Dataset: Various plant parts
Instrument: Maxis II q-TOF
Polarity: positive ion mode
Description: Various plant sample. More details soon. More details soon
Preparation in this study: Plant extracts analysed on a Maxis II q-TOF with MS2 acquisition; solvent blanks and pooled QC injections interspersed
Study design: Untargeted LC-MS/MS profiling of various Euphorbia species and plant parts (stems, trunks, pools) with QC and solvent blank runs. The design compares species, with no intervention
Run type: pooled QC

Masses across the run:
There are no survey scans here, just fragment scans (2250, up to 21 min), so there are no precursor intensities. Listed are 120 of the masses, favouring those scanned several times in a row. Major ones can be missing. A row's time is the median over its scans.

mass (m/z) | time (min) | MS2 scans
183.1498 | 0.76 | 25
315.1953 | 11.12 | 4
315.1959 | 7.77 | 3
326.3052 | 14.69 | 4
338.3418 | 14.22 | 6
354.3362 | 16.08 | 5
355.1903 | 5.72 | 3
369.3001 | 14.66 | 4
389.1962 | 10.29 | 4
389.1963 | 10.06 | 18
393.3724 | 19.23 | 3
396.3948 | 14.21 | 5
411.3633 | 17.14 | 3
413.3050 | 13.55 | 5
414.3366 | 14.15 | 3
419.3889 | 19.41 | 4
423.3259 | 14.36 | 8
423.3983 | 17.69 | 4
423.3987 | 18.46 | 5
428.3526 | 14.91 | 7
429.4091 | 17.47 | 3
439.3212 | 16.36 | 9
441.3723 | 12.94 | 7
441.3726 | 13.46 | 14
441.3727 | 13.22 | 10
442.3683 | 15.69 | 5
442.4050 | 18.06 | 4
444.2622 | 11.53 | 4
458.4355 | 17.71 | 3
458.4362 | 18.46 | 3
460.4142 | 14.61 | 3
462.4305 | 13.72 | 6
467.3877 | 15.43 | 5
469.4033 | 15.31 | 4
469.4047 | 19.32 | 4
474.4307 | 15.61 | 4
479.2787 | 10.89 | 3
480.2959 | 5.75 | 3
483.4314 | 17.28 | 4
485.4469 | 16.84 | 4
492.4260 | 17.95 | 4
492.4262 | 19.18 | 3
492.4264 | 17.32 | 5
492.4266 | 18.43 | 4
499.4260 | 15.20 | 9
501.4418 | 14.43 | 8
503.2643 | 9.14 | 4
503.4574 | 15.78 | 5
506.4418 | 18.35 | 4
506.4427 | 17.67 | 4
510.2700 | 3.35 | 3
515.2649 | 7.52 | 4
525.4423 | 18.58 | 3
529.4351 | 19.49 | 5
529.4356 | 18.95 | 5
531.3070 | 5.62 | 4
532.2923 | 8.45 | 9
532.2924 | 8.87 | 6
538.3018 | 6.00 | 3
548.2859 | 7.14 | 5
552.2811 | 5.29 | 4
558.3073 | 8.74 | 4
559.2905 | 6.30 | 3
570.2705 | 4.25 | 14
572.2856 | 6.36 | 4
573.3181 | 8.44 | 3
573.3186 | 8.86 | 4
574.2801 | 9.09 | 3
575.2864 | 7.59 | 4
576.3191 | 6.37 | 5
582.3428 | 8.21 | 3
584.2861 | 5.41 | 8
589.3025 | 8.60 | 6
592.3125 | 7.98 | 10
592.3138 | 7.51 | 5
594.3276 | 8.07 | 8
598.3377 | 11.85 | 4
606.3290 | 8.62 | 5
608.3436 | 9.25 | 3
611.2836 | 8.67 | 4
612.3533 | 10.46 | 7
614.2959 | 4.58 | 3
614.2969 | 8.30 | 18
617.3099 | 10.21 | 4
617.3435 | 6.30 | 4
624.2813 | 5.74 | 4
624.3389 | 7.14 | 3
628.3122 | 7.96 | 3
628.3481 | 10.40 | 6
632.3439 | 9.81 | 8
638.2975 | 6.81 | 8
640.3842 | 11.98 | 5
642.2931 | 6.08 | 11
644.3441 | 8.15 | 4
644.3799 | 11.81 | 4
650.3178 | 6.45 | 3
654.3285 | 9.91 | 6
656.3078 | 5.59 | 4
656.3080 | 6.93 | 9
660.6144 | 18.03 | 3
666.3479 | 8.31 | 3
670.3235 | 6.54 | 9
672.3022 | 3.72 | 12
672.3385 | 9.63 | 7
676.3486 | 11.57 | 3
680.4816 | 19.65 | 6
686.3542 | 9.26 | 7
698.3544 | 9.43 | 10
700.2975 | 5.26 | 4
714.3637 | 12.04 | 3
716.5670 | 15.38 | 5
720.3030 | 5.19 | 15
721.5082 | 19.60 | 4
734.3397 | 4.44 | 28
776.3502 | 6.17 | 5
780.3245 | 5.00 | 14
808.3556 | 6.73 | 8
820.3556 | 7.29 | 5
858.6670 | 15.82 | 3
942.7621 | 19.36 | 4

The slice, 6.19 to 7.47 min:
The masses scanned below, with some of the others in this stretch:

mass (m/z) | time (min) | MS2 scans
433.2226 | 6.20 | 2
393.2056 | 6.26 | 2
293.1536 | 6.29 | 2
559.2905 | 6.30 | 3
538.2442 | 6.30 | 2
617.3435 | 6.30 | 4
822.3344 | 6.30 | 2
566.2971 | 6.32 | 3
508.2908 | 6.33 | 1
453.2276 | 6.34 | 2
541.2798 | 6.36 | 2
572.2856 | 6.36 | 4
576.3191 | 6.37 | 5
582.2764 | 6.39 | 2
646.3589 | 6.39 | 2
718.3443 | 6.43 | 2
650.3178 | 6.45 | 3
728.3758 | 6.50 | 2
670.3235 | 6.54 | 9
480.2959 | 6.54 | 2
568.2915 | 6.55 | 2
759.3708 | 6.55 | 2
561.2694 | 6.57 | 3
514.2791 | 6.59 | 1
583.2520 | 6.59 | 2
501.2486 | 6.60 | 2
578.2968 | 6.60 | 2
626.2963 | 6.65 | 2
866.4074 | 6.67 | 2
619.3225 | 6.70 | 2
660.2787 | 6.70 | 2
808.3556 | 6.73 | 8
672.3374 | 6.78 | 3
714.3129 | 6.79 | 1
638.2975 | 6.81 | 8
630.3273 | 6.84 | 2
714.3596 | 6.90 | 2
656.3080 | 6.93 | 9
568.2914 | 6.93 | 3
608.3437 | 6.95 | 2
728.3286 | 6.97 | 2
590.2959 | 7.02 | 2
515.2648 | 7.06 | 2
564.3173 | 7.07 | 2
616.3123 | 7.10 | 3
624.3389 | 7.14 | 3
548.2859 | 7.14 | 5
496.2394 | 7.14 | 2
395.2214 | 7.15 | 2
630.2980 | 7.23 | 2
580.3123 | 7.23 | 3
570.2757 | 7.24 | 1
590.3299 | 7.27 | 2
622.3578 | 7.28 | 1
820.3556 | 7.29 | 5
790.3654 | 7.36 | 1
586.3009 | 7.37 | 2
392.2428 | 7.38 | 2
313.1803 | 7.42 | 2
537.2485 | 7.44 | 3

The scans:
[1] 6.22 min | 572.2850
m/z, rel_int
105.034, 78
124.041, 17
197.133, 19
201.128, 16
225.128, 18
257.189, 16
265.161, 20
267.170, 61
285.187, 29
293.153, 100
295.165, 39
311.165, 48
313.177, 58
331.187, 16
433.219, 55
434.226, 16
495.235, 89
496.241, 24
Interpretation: Composition C31H42NO9+; not identified further. Confidence 1.00.
Peaks:
  m/z 105.034 C7H5O+
  m/z 197.133 C15H17+
  m/z 201.128 C14H17O+
  m/z 225.128 C16H17O+
  m/z 257.189 C18H25O+
  m/z 285.187 C19H25O2+
  m/z 293.153 C20H21O2+
  m/z 295.165 C20H23O2+
  m/z 311.165 C20H23O3+
  m/z 313.177 C20H25O3+
  m/z 331.187 C20H27O4+
  m/z 433.219 C24H33O7+
  m/z 495.235 C29H35O7+ (loss of C2H7NO2)

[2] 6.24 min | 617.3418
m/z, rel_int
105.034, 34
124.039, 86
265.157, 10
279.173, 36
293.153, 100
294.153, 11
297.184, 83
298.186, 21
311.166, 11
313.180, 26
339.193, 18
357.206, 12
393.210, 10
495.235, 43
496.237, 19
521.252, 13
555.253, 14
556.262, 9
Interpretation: Ion formula probably C33H49N2O9+. Another ion of the same compound would help confirm this. Confidence 0.88.
Peaks:
  m/z 105.034 C7H5O+
  m/z 124.039 C6H6NO2+
  m/z 293.153 C20H21O2+
  m/z 294.153 C12H24NO7+
  m/z 313.180 C20H25O3+
  m/z 357.206 C22H29O4+
  m/z 495.235 C24H35N2O9+

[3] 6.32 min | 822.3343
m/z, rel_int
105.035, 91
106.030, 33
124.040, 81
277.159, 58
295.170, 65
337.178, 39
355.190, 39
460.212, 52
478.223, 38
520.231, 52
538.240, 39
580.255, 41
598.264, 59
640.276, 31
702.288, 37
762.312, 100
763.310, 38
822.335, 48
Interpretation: C43H52NO15+; most likely C43H51NO15 as [M+H]+. No structure assigned. Confidence 0.99.
Peaks:
  m/z 105.035 C7H5O+
  m/z 106.030 C6H4NO+
  m/z 124.040 C6H6NO2+
  m/z 277.159 C20H21O+
  m/z 295.170 C20H23O2+
  m/z 337.178 C22H25O3+
  m/z 355.190 C22H27O4+
  m/z 520.231 C30H34NO7+
  m/z 538.240 C30H36NO8+
  m/z 640.276 C34H42NO11+
  m/z 702.288 C39H44NO11+
  m/z 762.312 C41H48NO13+ (loss of C2H4O2)
  m/z 822.335 C43H52NO15+ (precursor)

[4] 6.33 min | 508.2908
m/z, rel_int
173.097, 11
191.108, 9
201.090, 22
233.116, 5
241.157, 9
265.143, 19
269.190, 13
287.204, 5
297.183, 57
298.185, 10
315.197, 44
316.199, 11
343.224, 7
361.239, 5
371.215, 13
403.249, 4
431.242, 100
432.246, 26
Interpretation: C27H42NO8+; most likely C27H38O8 as [M+NH4]+. No structure assigned. Confidence 0.97. Likely class: Prenol lipids.
Peaks:
  m/z 173.097 C12H13O+
  m/z 191.108 C12H15O2+
  m/z 201.090 C13H13O2+
  m/z 233.116 C14H17O3+
  m/z 241.157 C17H21O+
  m/z 265.143 C15H21O4+
  m/z 269.190 C19H25O+
  m/z 297.183 C20H25O2+
  m/z 315.197 C20H27O3+
  m/z 343.224 C22H31O3+
  m/z 431.242 C25H35O6+ (loss of C2H7NO2)

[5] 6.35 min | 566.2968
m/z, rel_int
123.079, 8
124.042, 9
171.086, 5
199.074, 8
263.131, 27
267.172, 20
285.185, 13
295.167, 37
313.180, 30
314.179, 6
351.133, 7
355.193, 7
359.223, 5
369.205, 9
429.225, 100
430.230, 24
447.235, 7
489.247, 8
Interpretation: Composition C29H44NO10+; not identified further. Confidence 1.00. Likely class: Prenol lipids.
Peaks:
  m/z 123.079 C8H11O+
  m/z 199.074 C13H11O2+
  m/z 267.172 C19H23O+
  m/z 285.185 C19H25O2+
  m/z 295.167 C20H23O2+
  m/z 313.180 C20H25O3+
  m/z 314.179 C12H28NO8+
  m/z 359.223 C22H31O4+
  m/z 369.205 C23H29O4+
  m/z 429.225 C25H33O6+
  m/z 447.235 C25H35O7+
  m/z 489.247 C27H37O8+ (loss of C2H7NO2)

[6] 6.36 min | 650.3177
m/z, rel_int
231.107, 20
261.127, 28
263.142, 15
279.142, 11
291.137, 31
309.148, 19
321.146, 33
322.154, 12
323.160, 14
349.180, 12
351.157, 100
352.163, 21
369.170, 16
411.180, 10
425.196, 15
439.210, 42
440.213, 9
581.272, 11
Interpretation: C33H48NO12+; most likely C33H44O12 as [M+NH4]+. No structure assigned. Confidence 0.98.
Peaks:
  m/z 261.127 C19H17O+
  m/z 263.142 C19H19O+
  m/z 279.142 C12H23O7+
  m/z 291.137 C20H19O2+
  m/z 309.148 C20H21O3+
  m/z 321.146 C21H21O3+
  m/z 323.160 C21H23O3+
  m/z 349.180 C23H25O3+
  m/z 351.157 C22H23O4+
  m/z 411.180 C24H27O6+
  m/z 439.210 C26H31O6+

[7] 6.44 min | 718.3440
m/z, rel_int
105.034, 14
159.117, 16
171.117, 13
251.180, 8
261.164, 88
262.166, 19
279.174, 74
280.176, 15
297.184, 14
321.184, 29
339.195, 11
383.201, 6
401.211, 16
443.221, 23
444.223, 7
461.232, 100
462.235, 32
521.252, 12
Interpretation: C37H52NO13+; most likely C37H48O13 as [M+NH4]+. No structure assigned. Confidence 0.97. Likely class: Prenol lipids.
Peaks:
  m/z 105.034 C7H5O+
  m/z 159.117 C12H15+
  m/z 171.117 C13H15+
  m/z 251.180 C19H23+
  m/z 261.164 C20H21+
  m/z 279.174 C20H23O+
  m/z 297.184 C20H25O2+
  m/z 321.184 C22H25O2+
  m/z 339.195 C22H27O3+
  m/z 401.211 C27H29O3+
  m/z 521.252 C31H37O7+

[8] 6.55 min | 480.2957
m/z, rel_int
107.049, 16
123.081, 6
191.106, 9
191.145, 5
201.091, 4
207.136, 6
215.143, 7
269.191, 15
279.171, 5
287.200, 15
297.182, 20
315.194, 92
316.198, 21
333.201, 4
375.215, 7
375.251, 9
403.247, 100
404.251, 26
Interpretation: C26H42NO7+; most likely C26H38O7 as [M+NH4]+. No structure assigned. Confidence 0.99.
Peaks:
  m/z 107.049 C7H7O+
  m/z 123.081 C8H11O+
  m/z 191.106 C12H15O2+
  m/z 191.145 C13H19O+
  m/z 201.091 C13H13O2+
  m/z 207.136 C13H19O2+
  m/z 215.143 C15H19O+
  m/z 269.191 C19H25O+
  m/z 287.200 C19H27O2+
  m/z 315.194 C20H27O3+
  m/z 375.215 C22H31O5+
  m/z 375.251 C23H35O4+
  m/z 403.247 C24H35O5+ (loss of C2H7NO2)

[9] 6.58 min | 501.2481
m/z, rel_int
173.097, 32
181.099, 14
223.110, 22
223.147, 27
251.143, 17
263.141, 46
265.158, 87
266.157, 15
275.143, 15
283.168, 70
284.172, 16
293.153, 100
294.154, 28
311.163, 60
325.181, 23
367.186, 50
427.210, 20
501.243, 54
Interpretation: Composition C28H37O8+; not identified further. Confidence 0.91.
Peaks:
  m/z 173.097 C12H13O+
  m/z 181.099 C14H13+
  m/z 223.110 C16H15O+
  m/z 223.147 C17H19+
  m/z 251.143 C18H19O+
  m/z 263.141 C19H19O+
  m/z 265.158 C19H21O+
  m/z 275.143 C20H19O+
  m/z 283.168 C19H23O2+
  m/z 293.153 C20H21O2+
  m/z 311.163 C20H23O3+
  m/z 367.186 C23H27O4+
  m/z 427.210 C25H31O6+ (loss of C3H6O2)
  m/z 501.243 C28H37O8+ (precursor)

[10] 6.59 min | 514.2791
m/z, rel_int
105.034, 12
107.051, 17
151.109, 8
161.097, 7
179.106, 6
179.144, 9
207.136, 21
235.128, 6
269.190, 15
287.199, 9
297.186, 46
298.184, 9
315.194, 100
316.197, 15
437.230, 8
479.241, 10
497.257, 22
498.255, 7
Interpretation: C29H40NO7+; most likely C29H36O7 as [M+NH4]+. No structure assigned. Confidence 0.99.
Peaks:
  m/z 105.034 C7H5O+
  m/z 161.097 C11H13O+
  m/z 179.106 C11H15O2+
  m/z 179.144 C12H19O+
  m/z 207.136 C13H19O2+
  m/z 269.190 C19H25O+
  m/z 287.199 C19H27O2+
  m/z 297.186 C20H25O2+
  m/z 298.184 C12H28NO7+
  m/z 315.194 C20H27O3+
  m/z 437.230 C27H33O5+ (loss of C2H7NO2)
  m/z 479.241 C29H35O6+ (loss of H2O + NH3)
  m/z 497.257 C29H37O7+ (loss of NH3)

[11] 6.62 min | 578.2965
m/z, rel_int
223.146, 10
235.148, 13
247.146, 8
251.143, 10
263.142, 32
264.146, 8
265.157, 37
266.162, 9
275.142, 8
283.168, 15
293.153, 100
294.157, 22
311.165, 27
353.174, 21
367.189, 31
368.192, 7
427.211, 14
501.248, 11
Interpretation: C30H44NO10+; most likely C30H40O10 as [M+NH4]+. No structure assigned. Another ion of the same compound would help confirm this. Confidence 0.90.
Peaks:
  m/z 223.146 C17H19+
  m/z 235.148 C18H19+
  m/z 247.146 C19H19+
  m/z 251.143 C18H19O+
  m/z 263.142 C19H19O+
  m/z 265.157 C19H21O+
  m/z 275.142 C20H19O+
  m/z 283.168 C19H23O2+
  m/z 293.153 C20H21O2+
  m/z 311.165 C20H23O3+
  m/z 353.174 C22H25O4+
  m/z 367.189 C23H27O4+
  m/z 427.211 C25H31O6+
  m/z 501.248 C28H37O8+ (loss of C2H7NO2)

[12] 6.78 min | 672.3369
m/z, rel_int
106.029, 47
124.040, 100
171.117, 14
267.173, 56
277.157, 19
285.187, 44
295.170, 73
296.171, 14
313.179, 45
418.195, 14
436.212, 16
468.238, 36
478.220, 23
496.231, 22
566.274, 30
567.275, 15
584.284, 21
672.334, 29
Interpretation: C36H50NO11+; most likely C36H49NO11 as [M+H]+. No structure assigned. Confidence 0.93.
Peaks:
  m/z 106.029 C6H4NO+
  m/z 124.040 C6H6NO2+
  m/z 171.117 C13H15+
  m/z 267.173 C19H23O+
  m/z 277.157 C20H21O+
  m/z 285.187 C19H25O2+
  m/z 295.170 C20H23O2+
  m/z 313.179 C20H25O3+
  m/z 478.220 C28H32NO6+
  m/z 496.231 C28H34NO7+
  m/z 566.274 C32H40NO8+
  m/z 567.275 C29H43O11+
  m/z 584.284 C32H42NO9+ (loss of C4H8O2)
  m/z 672.334 C36H50NO11+ (precursor)

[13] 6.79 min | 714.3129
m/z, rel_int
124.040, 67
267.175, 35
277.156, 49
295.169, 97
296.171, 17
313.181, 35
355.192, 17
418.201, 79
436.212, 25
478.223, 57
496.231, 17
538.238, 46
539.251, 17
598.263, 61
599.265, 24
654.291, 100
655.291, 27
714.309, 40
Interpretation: C37H48NO13+; most likely C37H47NO13 as [M+H]+. No structure assigned. Confidence 0.95.
Peaks:
  m/z 124.040 C6H6NO2+
  m/z 267.175 C19H23O+
  m/z 277.156 C20H21O+
  m/z 295.169 C20H23O2+
  m/z 418.201 C26H28NO4+
  m/z 496.231 C28H34NO7+
  m/z 538.238 C30H36NO8+
  m/z 539.251 C27H39O11+
  m/z 598.263 C32H40NO10+
  m/z 654.291 C35H44NO11+ (loss of C2H4O2)
  m/z 714.309 C37H48NO13+ (precursor)

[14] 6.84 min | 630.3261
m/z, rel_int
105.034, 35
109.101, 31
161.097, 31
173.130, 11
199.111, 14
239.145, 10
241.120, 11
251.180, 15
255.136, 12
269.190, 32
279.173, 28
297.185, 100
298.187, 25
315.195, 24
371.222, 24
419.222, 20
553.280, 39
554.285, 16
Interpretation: C34H48NO10+; most likely C34H44O10 as [M+NH4]+. No structure assigned. Confidence 0.97.
Peaks:
  m/z 105.034 C7H5O+
  m/z 109.101 C8H13+
  m/z 161.097 C11H13O+
  m/z 199.111 C14H15O+
  m/z 239.145 C17H19O+
  m/z 241.120 C16H17O2+
  m/z 251.180 C19H23+
  m/z 255.136 C17H19O2+
  m/z 269.190 C19H25O+
  m/z 279.173 C20H23O+
  m/z 297.185 C20H25O2+
  m/z 315.195 C20H27O3+
  m/z 371.222 C23H31O4+
  m/z 553.280 C32H41O8+ (loss of C2H7NO2)

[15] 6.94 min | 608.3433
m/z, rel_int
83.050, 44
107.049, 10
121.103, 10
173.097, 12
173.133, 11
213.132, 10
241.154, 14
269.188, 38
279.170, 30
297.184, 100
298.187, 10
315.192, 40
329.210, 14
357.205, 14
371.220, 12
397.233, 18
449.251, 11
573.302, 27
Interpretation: Composition C32H50NO10+; not identified further. Confidence 0.99.
Peaks:
  m/z 83.050 C5H7O+
  m/z 107.049 C7H7O+
  m/z 173.097 C12H13O+
  m/z 173.133 C13H17+
  m/z 269.188 C19H25O+
  m/z 297.184 C20H25O2+
  m/z 315.192 C20H27O3+
  m/z 329.210 C21H29O3+
  m/z 357.205 C22H29O4+
  m/z 371.220 C23H31O4+
  m/z 397.233 C25H33O4+
  m/z 449.251 C25H37O7+
  m/z 573.302 C32H45O9+ (loss of H2O + NH3)

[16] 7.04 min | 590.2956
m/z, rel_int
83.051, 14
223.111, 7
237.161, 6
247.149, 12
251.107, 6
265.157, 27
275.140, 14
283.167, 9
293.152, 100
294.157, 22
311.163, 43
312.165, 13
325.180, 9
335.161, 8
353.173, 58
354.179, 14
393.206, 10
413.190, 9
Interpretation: C31H44NO10+; most likely C31H40O10 as [M+NH4]+. No structure assigned. Confidence 0.93. Likely class: Prenol lipids.
Peaks:
  m/z 83.051 C5H7O+
  m/z 223.111 C16H15O+
  m/z 237.161 C18H21+
  m/z 247.149 C19H19+
  m/z 251.107 C17H15O2+
  m/z 265.157 C19H21O+
  m/z 275.140 C20H19O+
  m/z 283.167 C19H23O2+
  m/z 293.152 C20H21O2+
  m/z 311.163 C20H23O3+
  m/z 325.180 C21H25O3+
  m/z 335.161 C22H23O3+
  m/z 353.173 C22H25O4+
  m/z 393.206 C25H29O4+
  m/z 413.190 C24H29O6+

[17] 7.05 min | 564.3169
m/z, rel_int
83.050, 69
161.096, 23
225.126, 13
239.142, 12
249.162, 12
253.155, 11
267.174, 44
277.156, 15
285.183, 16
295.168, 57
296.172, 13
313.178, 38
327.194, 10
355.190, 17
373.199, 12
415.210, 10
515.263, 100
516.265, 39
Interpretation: C30H46NO9+; most likely C30H42O9 as [M+NH4]+. No structure assigned. Confidence 0.99. Likely class: Prenol lipids.
Possible structures for C30H42O9 [M+NH4]+ (probability):
  CC=C(C)C(=O)OC1C(C)=CC23OC2(CC(C)C3OC(C)=O)C(=O)C(C)C(OC(C)=O)C2C(C1OC)C2(C)C 12%
  CC=C(C)C(=O)OC1C(C)C(=O)C23CC(C)C(OC(C)=O)C2(C=C(C)C(OC(C)=O)C(OC)C2C1C2(C)C)O3 (in silico) 5%
  something else 83%
Peaks:
  m/z 83.050 C5H7O+
  m/z 161.096 C11H13O+
  m/z 225.126 C16H17O+
  m/z 239.142 C17H19O+
  m/z 249.162 C19H21+
  m/z 253.155 C18H21O+
  m/z 267.174 C19H23O+
  m/z 277.156 C20H21O+
  m/z 285.183 C19H25O2+
  m/z 295.168 C20H23O2+
  m/z 313.178 C20H25O3+
  m/z 327.194 C21H27O3+
  m/z 355.190 C22H27O4+
  m/z 373.199 C22H29O5+
  m/z 415.210 C24H31O6+
  m/z 515.263 C29H39O8+

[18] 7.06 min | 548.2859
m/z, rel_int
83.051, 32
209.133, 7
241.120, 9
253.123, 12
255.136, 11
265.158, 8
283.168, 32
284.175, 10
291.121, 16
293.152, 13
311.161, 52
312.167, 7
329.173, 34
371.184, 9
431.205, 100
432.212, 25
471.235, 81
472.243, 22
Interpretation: C29H42NO9+; most likely C29H38O9 as [M+NH4]+. No structure assigned. Confidence 0.97.
Possible structures for C29H38O9 [M+NH4]+ (probability):
  CC=C(C)C(=O)OC1C(OC(C)=O)C(C)=CC23OC2(CC(C)C3=O)C(=O)C(C)C(OC(C)=O)C2C1C2(C)C 14%
  something else 86%
Peaks:
  m/z 209.133 C16H17+
  m/z 241.120 C16H17O2+
  m/z 253.123 C17H17O2+
  m/z 255.136 C17H19O2+
  m/z 265.158 C19H21O+
  m/z 283.168 C19H23O2+
  m/z 291.121 C16H19O5+
  m/z 293.152 C20H21O2+
  m/z 311.161 C20H23O3+
  m/z 329.173 C20H25O4+
  m/z 371.184 C22H27O5+
  m/z 431.205 C24H31O7+
  m/z 471.235 C27H35O7+ (loss of C2H7NO2)

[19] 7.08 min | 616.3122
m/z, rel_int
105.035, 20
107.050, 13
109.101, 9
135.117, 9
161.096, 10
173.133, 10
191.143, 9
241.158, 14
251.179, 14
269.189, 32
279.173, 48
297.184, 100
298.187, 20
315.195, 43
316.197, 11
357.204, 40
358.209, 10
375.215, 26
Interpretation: C33H46NO10+; most likely C33H42O10 as [M+NH4]+. No structure assigned. Confidence 0.91.
Peaks:
  m/z 105.035 C7H5O+
  m/z 107.050 C7H7O+
  m/z 109.101 C8H13+
  m/z 135.117 C10H15+
  m/z 161.096 C11H13O+
  m/z 173.133 C13H17+
  m/z 191.143 C13H19O+
  m/z 241.158 C17H21O+
  m/z 251.179 C19H23+
  m/z 269.189 C19H25O+
  m/z 279.173 C20H23O+
  m/z 297.184 C20H25O2+
  m/z 315.195 C20H27O3+
  m/z 357.204 C22H29O4+
  m/z 375.215 C22H31O5+

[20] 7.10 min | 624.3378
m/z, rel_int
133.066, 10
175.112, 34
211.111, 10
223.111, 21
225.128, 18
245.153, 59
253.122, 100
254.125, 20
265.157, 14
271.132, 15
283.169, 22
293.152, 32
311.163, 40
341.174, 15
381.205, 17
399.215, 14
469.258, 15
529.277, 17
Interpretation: C32H50NO11+; most likely C32H46O11 as [M+NH4]+. No structure assigned. Confidence 0.91.
Peaks:
  m/z 133.066 C9H9O+
  m/z 175.112 C12H15O+
  m/z 211.111 C15H15O+
  m/z 223.111 C16H15O+
  m/z 225.128 C16H17O+
  m/z 245.153 C16H21O2+
  m/z 253.122 C17H17O2+
  m/z 265.157 C19H21O+
  m/z 271.132 C17H19O3+
  m/z 283.169 C19H23O2+
  m/z 293.152 C20H21O2+
  m/z 311.163 C20H23O3+
  m/z 341.174 C21H25O4+
  m/z 399.215 C24H31O5+
  m/z 469.258 C21H41O11+
  m/z 529.277 C30H41O8+

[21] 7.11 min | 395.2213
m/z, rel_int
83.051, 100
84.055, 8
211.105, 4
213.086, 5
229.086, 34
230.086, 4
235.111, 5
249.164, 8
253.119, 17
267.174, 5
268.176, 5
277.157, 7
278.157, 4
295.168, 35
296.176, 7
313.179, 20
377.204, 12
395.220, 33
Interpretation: Composition C25H31O4+; not identified further. Confidence 1.00.
Peaks:
  m/z 83.051 C5H7O+
  m/z 229.086 C14H13O3+
  m/z 235.111 C17H15O+
  m/z 249.164 C19H21+
  m/z 267.174 C19H23O+
  m/z 277.157 C20H21O+
  m/z 295.168 C20H23O2+
  m/z 313.179 C20H25O3+ (loss of C5H6O)
  m/z 395.220 C25H31O4+ (precursor)

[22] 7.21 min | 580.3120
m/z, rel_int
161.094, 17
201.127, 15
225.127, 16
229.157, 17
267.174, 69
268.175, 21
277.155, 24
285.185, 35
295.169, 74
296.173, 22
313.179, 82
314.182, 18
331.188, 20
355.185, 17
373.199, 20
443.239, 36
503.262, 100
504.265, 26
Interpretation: C30H46NO10+; most likely C30H42O10 as [M+NH4]+. No structure assigned. Confidence 0.99. Likely class: Prenol lipids.
Peaks:
  m/z 161.094 C11H13O+
  m/z 201.127 C14H17O+
  m/z 225.127 C16H17O+
  m/z 229.157 C16H21O+
  m/z 267.174 C19H23O+
  m/z 277.155 C20H21O+
  m/z 285.185 C19H25O2+
  m/z 295.169 C20H23O2+
  m/z 313.179 C20H25O3+
  m/z 331.188 C20H27O4+
  m/z 373.199 C22H29O5+
  m/z 443.239 C26H35O6+
  m/z 503.262 C28H39O8+ (loss of C2H7NO2)

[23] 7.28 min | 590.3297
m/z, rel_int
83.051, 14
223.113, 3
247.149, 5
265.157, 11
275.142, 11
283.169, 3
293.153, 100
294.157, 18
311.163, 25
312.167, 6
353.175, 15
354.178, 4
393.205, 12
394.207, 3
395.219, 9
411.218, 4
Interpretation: C32H48NO9+; most likely C32H44O9 as [M+NH4]+. No structure assigned. Confidence 0.94. Likely class: Prenol lipids.
Peaks:
  m/z 83.051 C5H7O+
  m/z 247.149 C19H19+
  m/z 265.157 C19H21O+
  m/z 275.142 C20H19O+
  m/z 293.153 C20H21O2+
  m/z 311.163 C20H23O3+
  m/z 353.175 C22H25O4+
  m/z 395.219 C25H31O4+

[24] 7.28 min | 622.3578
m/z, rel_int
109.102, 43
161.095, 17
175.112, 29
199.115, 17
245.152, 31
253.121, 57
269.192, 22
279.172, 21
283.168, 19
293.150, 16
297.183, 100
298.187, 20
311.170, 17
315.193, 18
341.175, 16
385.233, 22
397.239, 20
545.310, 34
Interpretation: C33H52NO10+; most likely C33H48O10 as [M+NH4]+. No structure assigned. Confidence 0.97.
Peaks:
  m/z 109.102 C8H13+
  m/z 161.095 C11H13O+
  m/z 175.112 C12H15O+
  m/z 245.152 C16H21O2+
  m/z 253.121 C17H17O2+
  m/z 269.192 C19H25O+
  m/z 279.172 C20H23O+
  m/z 283.168 C19H23O2+
  m/z 293.150 C20H21O2+
  m/z 297.183 C20H25O2+
  m/z 311.170 C13H27O8+
  m/z 315.193 C20H27O3+
  m/z 341.175 C21H25O4+
  m/z 385.233 C24H33O4+
  m/z 545.310 C31H45O8+ (loss of C2H7NO2)

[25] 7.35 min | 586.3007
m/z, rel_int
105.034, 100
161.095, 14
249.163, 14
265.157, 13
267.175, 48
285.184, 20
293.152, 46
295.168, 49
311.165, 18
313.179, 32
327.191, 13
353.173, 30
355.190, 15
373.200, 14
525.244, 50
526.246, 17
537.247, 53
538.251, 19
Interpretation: C32H44NO9+; most likely C32H40O9 as [M+NH4]+. No structure assigned. Confidence 0.97.
Peaks:
  m/z 105.034 C7H5O+
  m/z 161.095 C11H13O+
  m/z 249.163 C19H21+
  m/z 265.157 C19H21O+
  m/z 267.175 C19H23O+
  m/z 285.184 C19H25O2+
  m/z 293.152 C20H21O2+
  m/z 295.168 C20H23O2+
  m/z 311.165 C20H23O3+
  m/z 313.179 C20H25O3+
  m/z 353.173 C22H25O4+
  m/z 355.190 C22H27O4+
  m/z 373.200 C22H29O5+
  m/z 525.244 C30H37O8+ (loss of C2H7NO)
  m/z 537.247 C31H37O8+

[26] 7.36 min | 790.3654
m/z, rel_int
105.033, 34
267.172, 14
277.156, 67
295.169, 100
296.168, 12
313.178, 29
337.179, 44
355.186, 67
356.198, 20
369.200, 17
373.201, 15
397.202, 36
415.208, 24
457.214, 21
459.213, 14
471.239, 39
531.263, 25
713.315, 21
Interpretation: Composition C40H56NO15+; not identified further. Confidence 0.98.
Peaks:
  m/z 105.033 C7H5O+
  m/z 267.172 C19H23O+
  m/z 277.156 C20H21O+
  m/z 295.169 C20H23O2+
  m/z 296.168 C12H26NO7+
  m/z 313.178 C20H25O3+
  m/z 337.179 C22H25O3+
  m/z 355.186 C22H27O4+
  m/z 373.201 C22H29O5+
  m/z 459.213 C29H31O5+
  m/z 713.315 C38H49O13+ (loss of C2H7NO2)

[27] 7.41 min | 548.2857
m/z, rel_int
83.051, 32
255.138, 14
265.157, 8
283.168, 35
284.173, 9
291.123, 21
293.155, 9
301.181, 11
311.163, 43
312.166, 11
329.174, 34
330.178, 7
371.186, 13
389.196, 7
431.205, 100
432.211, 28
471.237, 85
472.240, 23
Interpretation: C29H42NO9+; most likely C29H38O9 as [M+NH4]+. No structure assigned. Confidence 0.98.
Possible structures for C29H38O9 [M+NH4]+ (probability):
  CC=C(C)C(=O)OC1C(OC(C)=O)C(C)=CC23OC2(CC(C)C3=O)C(=O)C(C)C(OC(C)=O)C2C1C2(C)C 14%
  something else 86%
Peaks:
  m/z 83.051 C5H7O+
  m/z 255.138 C17H19O2+
  m/z 265.157 C19H21O+
  m/z 283.168 C19H23O2+
  m/z 291.123 C16H19O5+
  m/z 293.155 C20H21O2+
  m/z 301.181 C19H25O3+
  m/z 311.163 C20H23O3+
  m/z 329.174 C20H25O4+
  m/z 371.186 C22H27O5+
  m/z 389.196 C22H29O6+
  m/z 431.205 C24H31O7+
  m/z 471.237 C27H35O7+ (loss of C2H7NO2)

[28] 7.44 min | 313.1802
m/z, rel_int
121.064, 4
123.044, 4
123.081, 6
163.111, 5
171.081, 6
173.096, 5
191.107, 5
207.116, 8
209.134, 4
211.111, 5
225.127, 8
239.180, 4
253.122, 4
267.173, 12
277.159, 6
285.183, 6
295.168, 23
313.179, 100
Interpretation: Ion formula probably C20H25O3+. Confidence 0.74.
Peaks:
  m/z 121.064 C8H9O+
  m/z 123.044 C7H7O2+
  m/z 123.081 C8H11O+
  m/z 163.111 C11H15O+
  m/z 171.081 C12H11O+
  m/z 173.096 C12H13O+
  m/z 191.107 C12H15O2+
  m/z 207.116 C16H15+
  m/z 209.134 C16H17+
  m/z 211.111 C15H15O+
  m/z 225.127 C16H17O+ (loss of C4H8O2)
  m/z 239.180 C18H23+ (loss of C2H2O3)
  m/z 253.122 C17H17O2+ (loss of C3H8O)
  m/z 267.173 C19H23O+ (loss of CH2O2)
  m/z 277.159 C20H21O+ (loss of 2 H2O)
  m/z 285.183 C19H25O2+ (loss of CO)
  m/z 295.168 C20H23O2+ (loss of H2O)
  m/z 313.179 C20H25O3+ (precursor)

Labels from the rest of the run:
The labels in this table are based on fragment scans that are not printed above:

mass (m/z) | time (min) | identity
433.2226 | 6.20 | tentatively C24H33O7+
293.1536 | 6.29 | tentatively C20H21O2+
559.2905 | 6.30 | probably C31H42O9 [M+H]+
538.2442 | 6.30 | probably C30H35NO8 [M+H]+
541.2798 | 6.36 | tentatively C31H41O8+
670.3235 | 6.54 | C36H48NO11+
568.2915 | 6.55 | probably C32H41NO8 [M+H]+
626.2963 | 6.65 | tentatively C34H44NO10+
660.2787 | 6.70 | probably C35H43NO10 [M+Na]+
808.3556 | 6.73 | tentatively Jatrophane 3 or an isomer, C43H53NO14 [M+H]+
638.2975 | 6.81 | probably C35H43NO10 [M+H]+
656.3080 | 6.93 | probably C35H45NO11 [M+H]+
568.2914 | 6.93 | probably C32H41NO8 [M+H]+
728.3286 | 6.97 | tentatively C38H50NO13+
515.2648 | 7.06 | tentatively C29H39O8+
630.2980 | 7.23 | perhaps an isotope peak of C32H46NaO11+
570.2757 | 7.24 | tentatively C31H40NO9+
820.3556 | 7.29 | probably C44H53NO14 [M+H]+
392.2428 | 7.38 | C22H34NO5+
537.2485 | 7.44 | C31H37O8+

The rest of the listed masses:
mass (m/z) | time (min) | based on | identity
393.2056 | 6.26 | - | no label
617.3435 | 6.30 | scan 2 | tentatively C33H49N2O9+
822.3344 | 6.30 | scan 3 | probably C43H51NO15 [M+H]+
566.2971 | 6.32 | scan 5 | C29H44NO10+
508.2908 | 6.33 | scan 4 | probably C27H38O8 [M+NH4]+
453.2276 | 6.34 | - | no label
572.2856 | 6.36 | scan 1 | C31H42NO9+
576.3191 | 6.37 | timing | probably [M+NH4]+ of the molecule that gives 559.2905 (C31H42O9)
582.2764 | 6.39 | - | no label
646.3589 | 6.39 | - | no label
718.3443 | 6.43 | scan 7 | probably C37H48O13 [M+NH4]+
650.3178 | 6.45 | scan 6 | probably C33H44O12 [M+NH4]+
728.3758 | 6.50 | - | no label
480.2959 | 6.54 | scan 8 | probably C26H38O7 [M+NH4]+
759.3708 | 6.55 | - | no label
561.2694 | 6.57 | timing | probably [M+H]+ of the molecule that gives 578.2968 (C30H40O10)
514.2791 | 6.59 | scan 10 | probably C29H36O7 [M+NH4]+
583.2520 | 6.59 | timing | probably [M+Na]+ of the molecule that gives 578.2968 (C30H40O10)
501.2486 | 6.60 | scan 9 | C28H37O8+
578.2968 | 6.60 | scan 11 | probably C30H40O10 [M+NH4]+
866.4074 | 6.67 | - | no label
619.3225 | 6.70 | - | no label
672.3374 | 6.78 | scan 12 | probably C36H49NO11 [M+H]+
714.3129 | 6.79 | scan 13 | probably C37H47NO13 [M+H]+
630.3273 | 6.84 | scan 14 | probably C34H44O10 [M+NH4]+
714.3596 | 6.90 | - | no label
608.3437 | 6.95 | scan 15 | C32H50NO10+
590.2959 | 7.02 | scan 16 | probably C31H40O10 [M+NH4]+
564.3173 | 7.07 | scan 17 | probably C30H42O9 [M+NH4]+
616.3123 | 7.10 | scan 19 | probably C33H42O10 [M+NH4]+
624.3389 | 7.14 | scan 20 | probably C32H46O11 [M+NH4]+
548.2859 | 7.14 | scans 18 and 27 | probably C29H38O9 [M+NH4]+
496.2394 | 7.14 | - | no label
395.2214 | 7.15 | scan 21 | C25H31O4+
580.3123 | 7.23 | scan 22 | probably C30H42O10 [M+NH4]+
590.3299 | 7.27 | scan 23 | probably C32H44O9 [M+NH4]+
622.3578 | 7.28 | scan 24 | probably C33H48O10 [M+NH4]+
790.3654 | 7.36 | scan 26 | C40H56NO15+
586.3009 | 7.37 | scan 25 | probably C32H40O9 [M+NH4]+
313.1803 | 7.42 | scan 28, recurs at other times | tentatively C20H25O3+ (perhaps background, or a peak's tail)

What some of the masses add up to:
- At 6.30 min, 2 masses probably come from one molecule, C31H42O9: 559.2905 [M+H]+ and 576.3191 [M+NH4]+.
- At 6.60 min, 3 masses probably come from one molecule, C30H40O10: 578.2968 [M+NH4]+, 561.2694 [M+H]+ and 583.2520 [M+Na]+.